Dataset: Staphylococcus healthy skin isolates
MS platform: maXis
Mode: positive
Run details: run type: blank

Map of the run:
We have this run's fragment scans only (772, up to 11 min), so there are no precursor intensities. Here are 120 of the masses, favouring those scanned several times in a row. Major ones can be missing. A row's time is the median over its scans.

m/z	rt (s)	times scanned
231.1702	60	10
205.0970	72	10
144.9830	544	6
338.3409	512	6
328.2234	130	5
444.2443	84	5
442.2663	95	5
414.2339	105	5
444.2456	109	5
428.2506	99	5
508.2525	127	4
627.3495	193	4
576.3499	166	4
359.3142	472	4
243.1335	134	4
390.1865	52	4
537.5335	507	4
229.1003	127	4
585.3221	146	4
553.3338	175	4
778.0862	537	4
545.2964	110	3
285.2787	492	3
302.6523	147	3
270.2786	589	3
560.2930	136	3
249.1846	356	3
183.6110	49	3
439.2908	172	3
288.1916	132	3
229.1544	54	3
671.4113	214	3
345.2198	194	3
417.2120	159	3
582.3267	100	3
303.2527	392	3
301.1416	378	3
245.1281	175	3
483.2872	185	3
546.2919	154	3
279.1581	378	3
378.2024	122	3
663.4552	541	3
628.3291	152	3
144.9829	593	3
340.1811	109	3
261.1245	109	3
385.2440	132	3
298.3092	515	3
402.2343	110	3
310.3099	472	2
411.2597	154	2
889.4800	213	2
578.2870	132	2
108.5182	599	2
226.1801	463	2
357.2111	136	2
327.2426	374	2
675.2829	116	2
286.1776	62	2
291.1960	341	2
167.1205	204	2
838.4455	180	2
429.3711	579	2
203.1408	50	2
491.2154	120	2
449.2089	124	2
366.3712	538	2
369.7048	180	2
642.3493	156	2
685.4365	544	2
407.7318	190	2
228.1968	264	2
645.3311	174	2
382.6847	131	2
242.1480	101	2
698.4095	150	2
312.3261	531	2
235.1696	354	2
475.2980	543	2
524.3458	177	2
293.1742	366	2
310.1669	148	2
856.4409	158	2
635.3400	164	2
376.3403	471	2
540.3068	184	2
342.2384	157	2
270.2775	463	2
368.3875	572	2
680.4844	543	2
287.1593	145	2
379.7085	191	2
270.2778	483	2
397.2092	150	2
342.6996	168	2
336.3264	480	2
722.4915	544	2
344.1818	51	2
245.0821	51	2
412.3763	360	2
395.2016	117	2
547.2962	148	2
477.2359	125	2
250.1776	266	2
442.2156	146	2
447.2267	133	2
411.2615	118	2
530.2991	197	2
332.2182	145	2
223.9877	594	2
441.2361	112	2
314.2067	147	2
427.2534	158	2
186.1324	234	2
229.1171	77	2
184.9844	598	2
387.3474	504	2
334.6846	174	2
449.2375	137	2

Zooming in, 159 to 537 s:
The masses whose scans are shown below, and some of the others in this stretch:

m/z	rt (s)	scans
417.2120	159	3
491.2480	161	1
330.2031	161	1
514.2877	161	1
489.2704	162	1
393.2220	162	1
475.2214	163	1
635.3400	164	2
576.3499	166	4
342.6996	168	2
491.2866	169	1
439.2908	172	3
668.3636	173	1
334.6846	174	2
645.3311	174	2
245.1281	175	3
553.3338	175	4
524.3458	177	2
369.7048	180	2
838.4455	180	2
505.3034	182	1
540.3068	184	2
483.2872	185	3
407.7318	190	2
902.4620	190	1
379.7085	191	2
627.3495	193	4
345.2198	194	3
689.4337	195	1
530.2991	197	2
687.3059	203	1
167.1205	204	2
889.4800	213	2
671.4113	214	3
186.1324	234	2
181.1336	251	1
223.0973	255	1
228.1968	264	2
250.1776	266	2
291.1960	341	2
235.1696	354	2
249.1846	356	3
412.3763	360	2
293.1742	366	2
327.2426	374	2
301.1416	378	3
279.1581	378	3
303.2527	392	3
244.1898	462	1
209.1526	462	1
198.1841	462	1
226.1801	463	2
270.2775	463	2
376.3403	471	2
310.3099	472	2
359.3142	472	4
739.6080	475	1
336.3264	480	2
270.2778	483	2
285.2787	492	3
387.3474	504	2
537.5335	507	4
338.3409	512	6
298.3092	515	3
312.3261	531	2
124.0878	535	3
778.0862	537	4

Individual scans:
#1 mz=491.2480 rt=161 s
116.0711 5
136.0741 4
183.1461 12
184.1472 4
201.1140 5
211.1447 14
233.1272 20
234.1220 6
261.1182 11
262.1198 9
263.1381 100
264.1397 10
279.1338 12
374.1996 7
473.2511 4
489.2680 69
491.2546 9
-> Ion C24H35N4O7+, likely [M+H]+ of C24H34N4O7; structure open. Estimated probability 0.94.
Peak formulas, by exact mass:
  m/z 116.0711 C5H10NO2+
  m/z 211.1447 C11H19N2O2+
  m/z 233.1272 C13H17N2O2+
  m/z 234.1220 C12H16N3O2+
  m/z 261.1182 C9H17N4O5+
  m/z 263.1381 C14H19N2O3+
  m/z 279.1338 C14H19N2O4+
  m/z 374.1996 C21H28NO5+ (loss of C3H7N3O2)
  m/z 491.2546 C24H35N4O7+ (precursor)

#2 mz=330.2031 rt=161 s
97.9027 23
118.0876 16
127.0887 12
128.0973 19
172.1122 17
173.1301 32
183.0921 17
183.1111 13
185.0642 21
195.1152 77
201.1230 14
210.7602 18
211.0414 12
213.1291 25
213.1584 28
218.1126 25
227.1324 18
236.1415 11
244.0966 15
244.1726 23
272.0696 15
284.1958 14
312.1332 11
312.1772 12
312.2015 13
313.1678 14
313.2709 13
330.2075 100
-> Losses from the precursor: CH2O2 to 284.1958. By mass alone: 118.0876 C5H12NO2+. Formula: undetermined. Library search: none.

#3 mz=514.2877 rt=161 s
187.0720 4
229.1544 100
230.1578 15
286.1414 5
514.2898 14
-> Ion C23H40N5O8+, likely [M+H]+ of C23H39N5O8; structure open. Estimated probability 0.94.
Peak formulas, by exact mass:
  m/z 187.0720 C7H11N2O4+
  m/z 229.1544 C11H21N2O3+
  m/z 286.1414 C12H20N3O5+
  m/z 514.2898 C23H40N5O8+ (precursor)

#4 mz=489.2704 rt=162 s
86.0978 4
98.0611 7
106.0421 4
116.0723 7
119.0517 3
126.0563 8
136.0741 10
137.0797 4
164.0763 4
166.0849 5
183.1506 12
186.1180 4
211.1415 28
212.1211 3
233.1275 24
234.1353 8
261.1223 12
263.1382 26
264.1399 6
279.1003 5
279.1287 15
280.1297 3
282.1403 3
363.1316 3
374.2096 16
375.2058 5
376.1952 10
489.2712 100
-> Tentatively CC(C)CC(N)C(=O)N1CCCC1C(=O)NC(Cc1ccc(O)cc1)C(=O)N1CCCC1C(=O)O or a related isomer (C25H36N4O6, [M+H]+). Estimated probability 0.52. Likely class: Polypeptides. A better scan would help confirm this.
Peak formulas, by exact mass:
  m/z 86.0978 C5H12N+
  m/z 98.0611 C5H8NO+
  m/z 116.0723 C5H10NO2+
  m/z 126.0563 C6H8NO2+
  m/z 166.0849 C9H12NO2+
  m/z 183.1506 C10H19N2O+
  m/z 233.1275 C13H17N2O2+
  m/z 234.1353 C10H20NO5+
  m/z 261.1223 C14H17N2O3+
  m/z 263.1382 C14H19N2O3+
  m/z 279.1003 C13H15N2O5+
  m/z 279.1287 C9H19N4O6+
  m/z 363.1316 C16H19N4O6+ (loss of C9H18)
  m/z 489.2712 C25H37N4O6+ (precursor)
Structure candidates for C25H36N4O6 [M+H]+, most likely first:
  CC(C)CC(N)C(=O)N1CCCC1C(=O)NC(Cc1ccc(O)cc1)C(=O)N1CCCC1C(=O)O, p=0.27
  CCC(C)C(N)C(=O)N1CCCC1C(=O)NC(Cc1ccc(O)cc1)C(=O)N1CCCC1C(=O)O (in silico), p=0.04
  something else, p=0.69

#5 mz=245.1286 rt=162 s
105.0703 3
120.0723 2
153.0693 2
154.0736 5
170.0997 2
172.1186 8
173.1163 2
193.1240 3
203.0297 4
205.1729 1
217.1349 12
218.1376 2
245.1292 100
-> Composition C14H17N2O2+; not identified further. A better scan would help confirm this.

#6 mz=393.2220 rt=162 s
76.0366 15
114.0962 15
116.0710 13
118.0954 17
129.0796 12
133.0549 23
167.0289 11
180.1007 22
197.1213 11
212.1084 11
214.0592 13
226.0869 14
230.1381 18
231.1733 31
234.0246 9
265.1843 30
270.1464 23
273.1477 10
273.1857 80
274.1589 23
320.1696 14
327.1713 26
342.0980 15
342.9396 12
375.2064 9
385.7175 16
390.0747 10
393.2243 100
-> By mass alone: 118.0954 C4H12N3O+, 116.0710 C5H10NO2+. Formula: undetermined. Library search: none.

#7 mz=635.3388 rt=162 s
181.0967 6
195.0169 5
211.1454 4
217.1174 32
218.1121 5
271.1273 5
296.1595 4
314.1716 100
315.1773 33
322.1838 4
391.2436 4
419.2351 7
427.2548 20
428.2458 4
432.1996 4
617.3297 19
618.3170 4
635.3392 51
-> Ion formula probably C30H47N6O9+. Estimated probability 0.75.
Peak formulas, by exact mass:
  m/z 181.0967 C9H13N2O2+
  m/z 218.1121 C8H16N3O4+
  m/z 617.3297 C30H45N6O8+ (loss of H2O)
  m/z 618.3170 C30H44N5O9+ (loss of NH3)
  m/z 635.3392 C30H47N6O9+ (precursor)

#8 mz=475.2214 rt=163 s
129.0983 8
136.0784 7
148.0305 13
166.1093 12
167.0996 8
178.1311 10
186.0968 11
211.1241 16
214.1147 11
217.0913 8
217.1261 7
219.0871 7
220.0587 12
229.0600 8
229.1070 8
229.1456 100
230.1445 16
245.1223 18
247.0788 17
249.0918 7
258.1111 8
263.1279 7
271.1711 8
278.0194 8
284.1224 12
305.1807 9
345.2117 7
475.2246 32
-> Ion C20H35N4O7S+, likely [M+H]+ of C20H34N4O7S; structure open. A better scan would help confirm this. Estimated probability 0.80.
Peak formulas, by exact mass:
  m/z 136.0784 C5H14NOS+
  m/z 217.1261 C11H21O2S+
  m/z 284.1224 C12H18N3O5+ (loss of C8H17NO2S)
  m/z 475.2246 C20H35N4O7S+ (precursor)
Structure candidates for C20H34N4O7S [M+H]+, most likely first:
  CCC(C)C(NC(=O)C1CCCN1C(=O)C(CCSC)NC(=O)C(N)CC(=O)O)C(=O)O (in silico), p=0.08
  CSCCC(NC(=O)C(N)CC(=O)O)C(=O)N1CCCC1C(=O)NC(CC(C)C)C(=O)O (in silico), p=0.03
  something else, p=0.89

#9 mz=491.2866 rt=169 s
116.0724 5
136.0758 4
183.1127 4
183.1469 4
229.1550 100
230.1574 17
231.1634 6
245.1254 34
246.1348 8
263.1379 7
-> Ion C25H39N4O6+, likely [M+H]+ of C25H38N4O6; structure open. Estimated probability 0.93.
Peak formulas, by exact mass:
  m/z 136.0758 C8H10NO+
  m/z 183.1127 C9H15N2O2+
  m/z 183.1469 C10H19N2O+
  m/z 229.1550 C11H21N2O3+
  m/z 246.1348 C11H20NO5+
  m/z 263.1379 C14H19N2O3+
Structure candidates for C25H38N4O6 [M+H]+, most likely first:
  tyrosyl-l-valyl-l-prolyl-l-leucine, CC(C)CC(NC(=O)C1CCCN1C(=O)C(NC(=O)C(N)Cc1ccc(O)cc1)C(C)C)C(=O)O, p=0.27
  CCC(C)C(NC(=O)C1CCCN1C(=O)C(NC(=O)C(N)Cc1ccc(O)cc1)C(C)C)C(=O)O (in silico), p=0.07
  something else, p=0.66

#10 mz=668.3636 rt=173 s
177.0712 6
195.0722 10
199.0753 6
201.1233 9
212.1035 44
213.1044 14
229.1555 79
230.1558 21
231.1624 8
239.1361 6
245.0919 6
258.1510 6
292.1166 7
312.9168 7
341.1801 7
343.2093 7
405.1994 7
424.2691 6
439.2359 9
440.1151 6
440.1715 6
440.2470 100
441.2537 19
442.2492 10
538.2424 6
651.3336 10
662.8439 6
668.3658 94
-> Ion C30H50N7O10+, likely [M+H]+ of C30H49N7O10; structure open. A better scan would help confirm this. Estimated probability 0.82.
Peak formulas, by exact mass:
  m/z 195.0722 C4H11N4O5+
  m/z 199.0753 C13H11O2+
  m/z 201.1233 C9H17N2O3+
  m/z 212.1035 C9H14N3O3+
  m/z 229.1555 C11H21N2O3+
  m/z 245.0919 C13H13N2O3+
  m/z 440.1151 C15H18N7O9+
  m/z 440.1715 C13H26N7O10+
  m/z 538.2424 C25H36N3O10+ (loss of C5H14N4)
  m/z 651.3336 C30H47N6O10+ (loss of NH3)
  m/z 668.3658 C30H50N7O10+ (precursor)

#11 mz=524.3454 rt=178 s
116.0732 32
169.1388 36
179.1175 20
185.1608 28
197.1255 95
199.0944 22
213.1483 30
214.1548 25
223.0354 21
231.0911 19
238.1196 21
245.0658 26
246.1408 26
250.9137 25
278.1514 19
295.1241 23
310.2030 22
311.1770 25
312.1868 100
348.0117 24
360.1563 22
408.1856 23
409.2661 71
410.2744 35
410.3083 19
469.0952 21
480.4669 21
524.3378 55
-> Tentatively CC(C)CC(NC(=O)C(N)C(C)C)C(=O)N1CCCC1C(=O)NC(C(=O)N1CCCC1C(=O)O)C(C)C or a related isomer (C26H45N5O6, [M+H]+). Estimated probability 0.50. Likely class: Polypeptides. A better scan would help confirm this.
Peak formulas, by exact mass:
  m/z 179.1175 C10H15N2O+
  m/z 197.1255 C5H17N4O4+
  m/z 213.1483 C12H21O3+
  m/z 214.1548 C10H20N3O2+
  m/z 223.0354 C9H7N2O5+
  m/z 231.0911 C16H11N2+
  m/z 245.0658 C11H9N4O3+
  m/z 310.2030 C17H28NO4+
  m/z 312.1868 C10H26N5O6+
  m/z 409.2661 C22H37N2O5+ (loss of C4H9N3O)
  m/z 410.2744 C20H36N5O4+ (loss of C6H10O2)
  m/z 524.3378 C26H46N5O6+ (precursor)
Structure candidates for C26H45N5O6 [M+H]+, most likely first:
  CC(C)CC(NC(=O)C(N)C(C)C)C(=O)N1CCCC1C(=O)NC(C(=O)N1CCCC1C(=O)O)C(C)C, p=0.36
  CCC(C)C(NC(=O)C(N)C(C)C)C(=O)N1CCCC1C(=O)NC(C(=O)N1CCCC1C(=O)O)C(C)C (in silico), p=0.04
  something else, p=0.60

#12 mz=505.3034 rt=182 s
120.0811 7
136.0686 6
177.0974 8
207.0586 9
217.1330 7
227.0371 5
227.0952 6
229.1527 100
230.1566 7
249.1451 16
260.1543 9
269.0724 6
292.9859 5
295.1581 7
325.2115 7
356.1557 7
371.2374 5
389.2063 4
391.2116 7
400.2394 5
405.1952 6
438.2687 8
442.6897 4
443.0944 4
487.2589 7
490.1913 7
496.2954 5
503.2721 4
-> Ion C26H41N4O6+, likely [M+H]+ of C26H40N4O6; structure open. A better scan would help confirm this. Estimated probability 0.74.
Peak formulas, by exact mass:
  m/z 120.0811 C8H10N+
  m/z 177.0974 C5H13N4O3+
  m/z 207.0586 C6H11N2O6+
  m/z 217.1330 C13H17N2O+
  m/z 229.1527 C11H21N2O3+
  m/z 249.1451 C10H21N2O5+
  m/z 295.1581 C10H23N4O6+
  m/z 389.2063 C21H29N2O5+ (loss of C5H12N2O)
  m/z 400.2394 C19H34N3O6+ (loss of C7H7N)
Structure candidates for C26H40N4O6 [M+H]+, most likely first:
  CCC(C)C(NC(=O)C1CCCN1C(=O)C(NC(=O)C(N)Cc1ccc(O)cc1)C(C)CC)C(=O)O, p=0.27
  something else, p=0.73

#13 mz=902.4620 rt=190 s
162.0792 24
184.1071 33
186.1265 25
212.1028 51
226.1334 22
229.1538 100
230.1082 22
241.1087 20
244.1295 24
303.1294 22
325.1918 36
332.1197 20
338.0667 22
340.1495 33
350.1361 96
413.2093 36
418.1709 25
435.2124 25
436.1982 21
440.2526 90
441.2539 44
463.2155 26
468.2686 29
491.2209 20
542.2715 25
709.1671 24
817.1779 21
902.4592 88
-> Ion C42H64N9O13+, likely [M+H]+ of C42H63N9O13; structure open. A better scan would help confirm this. Estimated probability 0.81.
Peak formulas, by exact mass:
  m/z 186.1265 C13H16N+
  m/z 212.1028 C9H14N3O3+
  m/z 226.1334 C14H16N3+
  m/z 902.4592 C42H64N9O13+ (precursor)
Structure candidates for C42H63N9O13 [M+H]+, most likely first:
  CCC(C)C(NC(=O)C1CCCN1C(=O)C(CC(N)=O)NC(=O)C1CCCN1C(=O)C(NC(=O)C(CC(=O)O)NC(=O)C(CO)NC(=O)C(N)Cc1ccccc1)C(C)CC)C(=O)O, p=0.12
  something else, p=0.88

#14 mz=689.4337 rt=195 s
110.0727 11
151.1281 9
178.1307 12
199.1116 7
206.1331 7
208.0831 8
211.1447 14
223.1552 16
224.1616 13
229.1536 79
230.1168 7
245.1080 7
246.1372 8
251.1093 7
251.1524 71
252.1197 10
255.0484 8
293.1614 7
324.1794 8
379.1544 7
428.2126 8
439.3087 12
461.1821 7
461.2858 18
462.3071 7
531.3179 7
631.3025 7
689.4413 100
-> Ion C34H57N8O7+, likely [M+H]+ of C34H56N8O7; structure open. Estimated probability 0.75.
Peak formulas, by exact mass:
  m/z 178.1307 C5H16N5O2+
  m/z 199.1116 C14H15O+
  m/z 211.1447 C11H19N2O2+
  m/z 246.1372 C12H16N5O+
  m/z 461.1821 C20H25N6O7+
  m/z 689.4413 C34H57N8O7+ (precursor)
Structure candidates for C34H56N8O7 [M+H]+, most likely first:
  CC(C)CC(N)C(=O)NC(Cc1cnc[nH]1)C(=O)NC(CC(C)C)C(=O)N1CCCC1C(=O)NC(CC(C)C)C(=O)N1CCCC1C(=O)O, p=0.38
  CC(C)CC(NC(=O)C1CCCN1C(=O)C(CC(C)C)NC(=O)C1CCCN1C(=O)C(CC(C)C)NC(=O)C(N)Cc1cnc[nH]1)C(=O)O, p=0.24
  something else, p=0.38

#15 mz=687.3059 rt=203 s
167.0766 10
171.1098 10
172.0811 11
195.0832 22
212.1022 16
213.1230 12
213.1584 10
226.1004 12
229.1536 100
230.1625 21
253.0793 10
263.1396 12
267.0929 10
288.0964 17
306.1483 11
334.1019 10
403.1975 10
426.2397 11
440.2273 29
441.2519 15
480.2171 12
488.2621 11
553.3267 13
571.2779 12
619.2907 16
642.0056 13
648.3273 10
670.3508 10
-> Formula: undetermined. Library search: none.

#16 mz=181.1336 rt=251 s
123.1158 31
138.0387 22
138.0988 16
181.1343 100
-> Ion formula probably C10H17N2O+.

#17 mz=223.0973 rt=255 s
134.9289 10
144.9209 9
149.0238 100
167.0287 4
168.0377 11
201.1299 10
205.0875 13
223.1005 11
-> Ion C12H15O4+, likely [M+H]+ of C12H14O4; structure open. Estimated probability 0.75.
Peak formulas, by exact mass:
  m/z 149.0238 C8H5O3+ (loss of C4H10O)
  m/z 205.0875 C12H13O3+ (loss of H2O)
Structure candidates for C12H14O4 [M+H]+, most likely first:
  Diethyl phthalate, CCOC(=O)c1ccccc1C(=O)OCC, p=0.21
  something else, p=0.79

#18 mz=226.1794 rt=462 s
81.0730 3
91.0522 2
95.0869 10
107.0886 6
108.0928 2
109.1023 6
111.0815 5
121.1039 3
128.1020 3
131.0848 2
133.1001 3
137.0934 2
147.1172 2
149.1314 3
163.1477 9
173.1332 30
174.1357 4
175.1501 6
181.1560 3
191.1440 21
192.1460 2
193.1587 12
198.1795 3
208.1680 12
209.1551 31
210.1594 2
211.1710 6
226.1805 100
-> Ion formula probably C13H24NO2+. Estimated probability 0.53.
Peak formulas, by exact mass:
  m/z 91.0522 C7H7+
  m/z 95.0869 C7H11+ (loss of C6H13NO2)
  m/z 109.1023 C8H13+ (loss of C5H11NO2)
  m/z 111.0815 C7H11O+ (loss of C6H13NO)
  m/z 131.0848 C10H11+
  m/z 133.1001 C10H13+
  m/z 147.1172 C11H15+
  m/z 149.1314 C11H17+ (loss of C2H7NO2)
  m/z 163.1477 C12H19+ (loss of CH5NO2)
  m/z 173.1332 C13H17+ (loss of 2 H2O + NH3)
  m/z 191.1440 C13H19O+ (loss of H2O + NH3)
  m/z 208.1680 C13H22NO+ (loss of H2O)
  m/z 209.1551 C13H21O2+ (loss of NH3)
  m/z 226.1805 C13H24NO2+ (precursor)

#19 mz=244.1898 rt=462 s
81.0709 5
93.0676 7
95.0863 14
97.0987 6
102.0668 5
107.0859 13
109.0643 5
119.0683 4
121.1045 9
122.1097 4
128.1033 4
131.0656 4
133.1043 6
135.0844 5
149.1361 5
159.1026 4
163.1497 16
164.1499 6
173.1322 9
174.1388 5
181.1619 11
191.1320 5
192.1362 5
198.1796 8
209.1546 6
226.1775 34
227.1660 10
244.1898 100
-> Composition C13H26NO3+; not identified further. Estimated probability 0.98.
Peak formulas, by exact mass:
  m/z 81.0709 C6H9+ (loss of C7H17NO3)
  m/z 95.0863 C7H11+ (loss of C6H15NO3)
  m/z 107.0859 C8H11+
  m/z 109.0643 C7H9O+
  m/z 119.0683 C5H11O3+ (loss of C8H15N)
  m/z 159.1026 C8H15O3+ (loss of C5H11N)
  m/z 163.1497 C12H19+
  m/z 173.1322 C13H17+
  m/z 192.1362 C12H18NO+
  m/z 209.1546 C13H21O2+ (loss of H2O + NH3)
  m/z 226.1775 C13H24NO2+ (loss of H2O)
  m/z 227.1660 C13H23O3+ (loss of NH3)
  m/z 244.1898 C13H26NO3+ (precursor)

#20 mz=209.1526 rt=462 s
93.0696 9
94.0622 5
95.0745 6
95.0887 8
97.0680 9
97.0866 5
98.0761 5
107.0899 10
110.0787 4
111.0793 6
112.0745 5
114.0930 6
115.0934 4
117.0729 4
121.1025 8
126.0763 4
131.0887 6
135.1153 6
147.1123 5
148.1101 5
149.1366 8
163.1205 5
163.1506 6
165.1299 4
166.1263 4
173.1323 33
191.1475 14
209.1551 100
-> Composition C13H21O2+; not identified further.

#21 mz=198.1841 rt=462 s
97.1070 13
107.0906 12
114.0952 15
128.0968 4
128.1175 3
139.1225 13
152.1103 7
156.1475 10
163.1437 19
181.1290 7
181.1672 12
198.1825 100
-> Composition C12H24NO+; not identified further. A better scan would help confirm this.

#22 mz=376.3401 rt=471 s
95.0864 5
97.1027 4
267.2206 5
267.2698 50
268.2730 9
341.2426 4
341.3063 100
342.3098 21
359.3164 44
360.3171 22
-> Probably MG 18:0, C21H42O4, as [M+NH4]+. Estimated probability 0.72.
Peak formulas, by exact mass:
  m/z 95.0864 C7H11+
  m/z 97.1027 C7H13+
  m/z 267.2698 C18H35O+
  m/z 341.3063 C21H41O3+ (loss of H2O + NH3)
  m/z 359.3164 C21H43O4+ (loss of NH3)

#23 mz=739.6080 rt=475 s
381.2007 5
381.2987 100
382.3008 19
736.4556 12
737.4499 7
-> Appears at about the same time as scan 22, and the two masses fit one molecule, C21H42O4, as [M+NH4]+ there and [2M+Na]+ here. That would make the ion C42H84NaO8+.

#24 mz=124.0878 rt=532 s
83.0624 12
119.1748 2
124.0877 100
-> Ion formula probably C6H10N3+. Possibly formed in the source.

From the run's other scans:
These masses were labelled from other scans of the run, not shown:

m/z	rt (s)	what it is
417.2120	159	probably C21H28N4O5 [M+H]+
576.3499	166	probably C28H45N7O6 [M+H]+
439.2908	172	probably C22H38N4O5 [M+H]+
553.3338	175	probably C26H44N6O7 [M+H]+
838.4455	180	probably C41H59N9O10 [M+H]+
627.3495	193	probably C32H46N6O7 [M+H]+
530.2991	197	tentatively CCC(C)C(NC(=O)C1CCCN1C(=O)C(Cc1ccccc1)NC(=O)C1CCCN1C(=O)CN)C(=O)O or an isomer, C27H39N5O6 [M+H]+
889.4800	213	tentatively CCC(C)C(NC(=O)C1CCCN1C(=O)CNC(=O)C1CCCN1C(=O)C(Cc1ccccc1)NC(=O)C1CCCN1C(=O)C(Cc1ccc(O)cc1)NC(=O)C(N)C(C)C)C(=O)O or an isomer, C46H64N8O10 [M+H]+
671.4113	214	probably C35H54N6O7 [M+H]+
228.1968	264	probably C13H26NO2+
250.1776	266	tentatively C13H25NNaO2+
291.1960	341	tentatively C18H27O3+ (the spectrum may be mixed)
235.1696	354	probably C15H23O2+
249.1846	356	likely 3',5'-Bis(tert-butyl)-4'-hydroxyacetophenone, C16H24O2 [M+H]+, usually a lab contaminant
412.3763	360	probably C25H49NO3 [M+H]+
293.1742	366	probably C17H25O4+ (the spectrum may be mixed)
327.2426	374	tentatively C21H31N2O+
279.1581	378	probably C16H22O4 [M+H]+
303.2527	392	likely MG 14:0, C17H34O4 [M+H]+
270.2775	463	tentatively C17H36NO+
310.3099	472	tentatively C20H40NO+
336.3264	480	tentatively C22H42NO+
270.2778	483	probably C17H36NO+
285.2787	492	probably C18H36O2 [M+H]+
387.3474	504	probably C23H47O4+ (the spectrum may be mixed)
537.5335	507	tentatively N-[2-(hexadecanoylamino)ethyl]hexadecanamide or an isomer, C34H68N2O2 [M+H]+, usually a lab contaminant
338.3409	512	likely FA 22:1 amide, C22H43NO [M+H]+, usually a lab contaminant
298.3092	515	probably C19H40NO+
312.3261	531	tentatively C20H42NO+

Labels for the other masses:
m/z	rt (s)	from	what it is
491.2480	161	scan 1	probably C24H34N4O7 [M+H]+
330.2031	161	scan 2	unassigned
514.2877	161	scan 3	probably C23H39N5O8 [M+H]+
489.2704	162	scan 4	tentatively CC(C)CC(N)C(=O)N1CCCC1C(=O)NC(Cc1ccc(O)cc1)C(=O)N1CCCC1C(=O)O or an isomer, C25H36N4O6 [M+H]+
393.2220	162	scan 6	unassigned
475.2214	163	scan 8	probably C20H34N4O7S [M+H]+
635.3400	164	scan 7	tentatively C30H47N6O9+
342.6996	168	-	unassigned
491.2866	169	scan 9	probably C25H38N4O6 [M+H]+
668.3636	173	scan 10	probably C30H49N7O10 [M+H]+
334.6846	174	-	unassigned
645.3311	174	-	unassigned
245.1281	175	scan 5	probably C14H17N2O2+
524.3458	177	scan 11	tentatively CC(C)CC(NC(=O)C(N)C(C)C)C(=O)N1CCCC1C(=O)NC(C(=O)N1CCCC1C(=O)O)C(C)C or an isomer, C26H45N5O6 [M+H]+
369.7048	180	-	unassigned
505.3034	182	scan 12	probably C26H40N4O6 [M+H]+
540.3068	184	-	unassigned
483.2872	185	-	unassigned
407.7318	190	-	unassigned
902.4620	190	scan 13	probably C42H63N9O13 [M+H]+
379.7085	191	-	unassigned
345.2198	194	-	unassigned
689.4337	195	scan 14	probably C34H56N8O7 [M+H]+
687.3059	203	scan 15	unassigned
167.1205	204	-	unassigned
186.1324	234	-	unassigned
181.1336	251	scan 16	tentatively C10H17N2O+
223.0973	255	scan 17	probably C12H14O4 [M+H]+
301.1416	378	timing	probably [M+Na]+ of the molecule that gives 279.1581 (C16H22O4)
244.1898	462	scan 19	C13H26NO3+
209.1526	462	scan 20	probably C13H21O2+
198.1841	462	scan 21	probably C12H24NO+
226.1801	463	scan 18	tentatively C13H24NO2+
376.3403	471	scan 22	likely MG 18:0, C21H42O4 [M+NH4]+
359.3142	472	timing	probably [M+H]+ of the molecule that gives 376.3403 (likely MG 18:0)
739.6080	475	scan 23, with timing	probably [2M+Na]+ of the molecule that gives 376.3403 (likely MG 18:0)
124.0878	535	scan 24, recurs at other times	tentatively C6H10N3+ (perhaps background, or a peak's tail)
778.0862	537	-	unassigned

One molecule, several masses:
- At 378 s, 2 masses probably come from one molecule, C16H22O4: 279.1581 [M+H]+ and 301.1416 [M+Na]+.
- At 471 s, 3 masses probably come from one molecule, likely MG 18:0 (C21H42O4): 376.3403 [M+NH4]+, 359.3142 [M+H]+ and 739.6080 [2M+Na]+.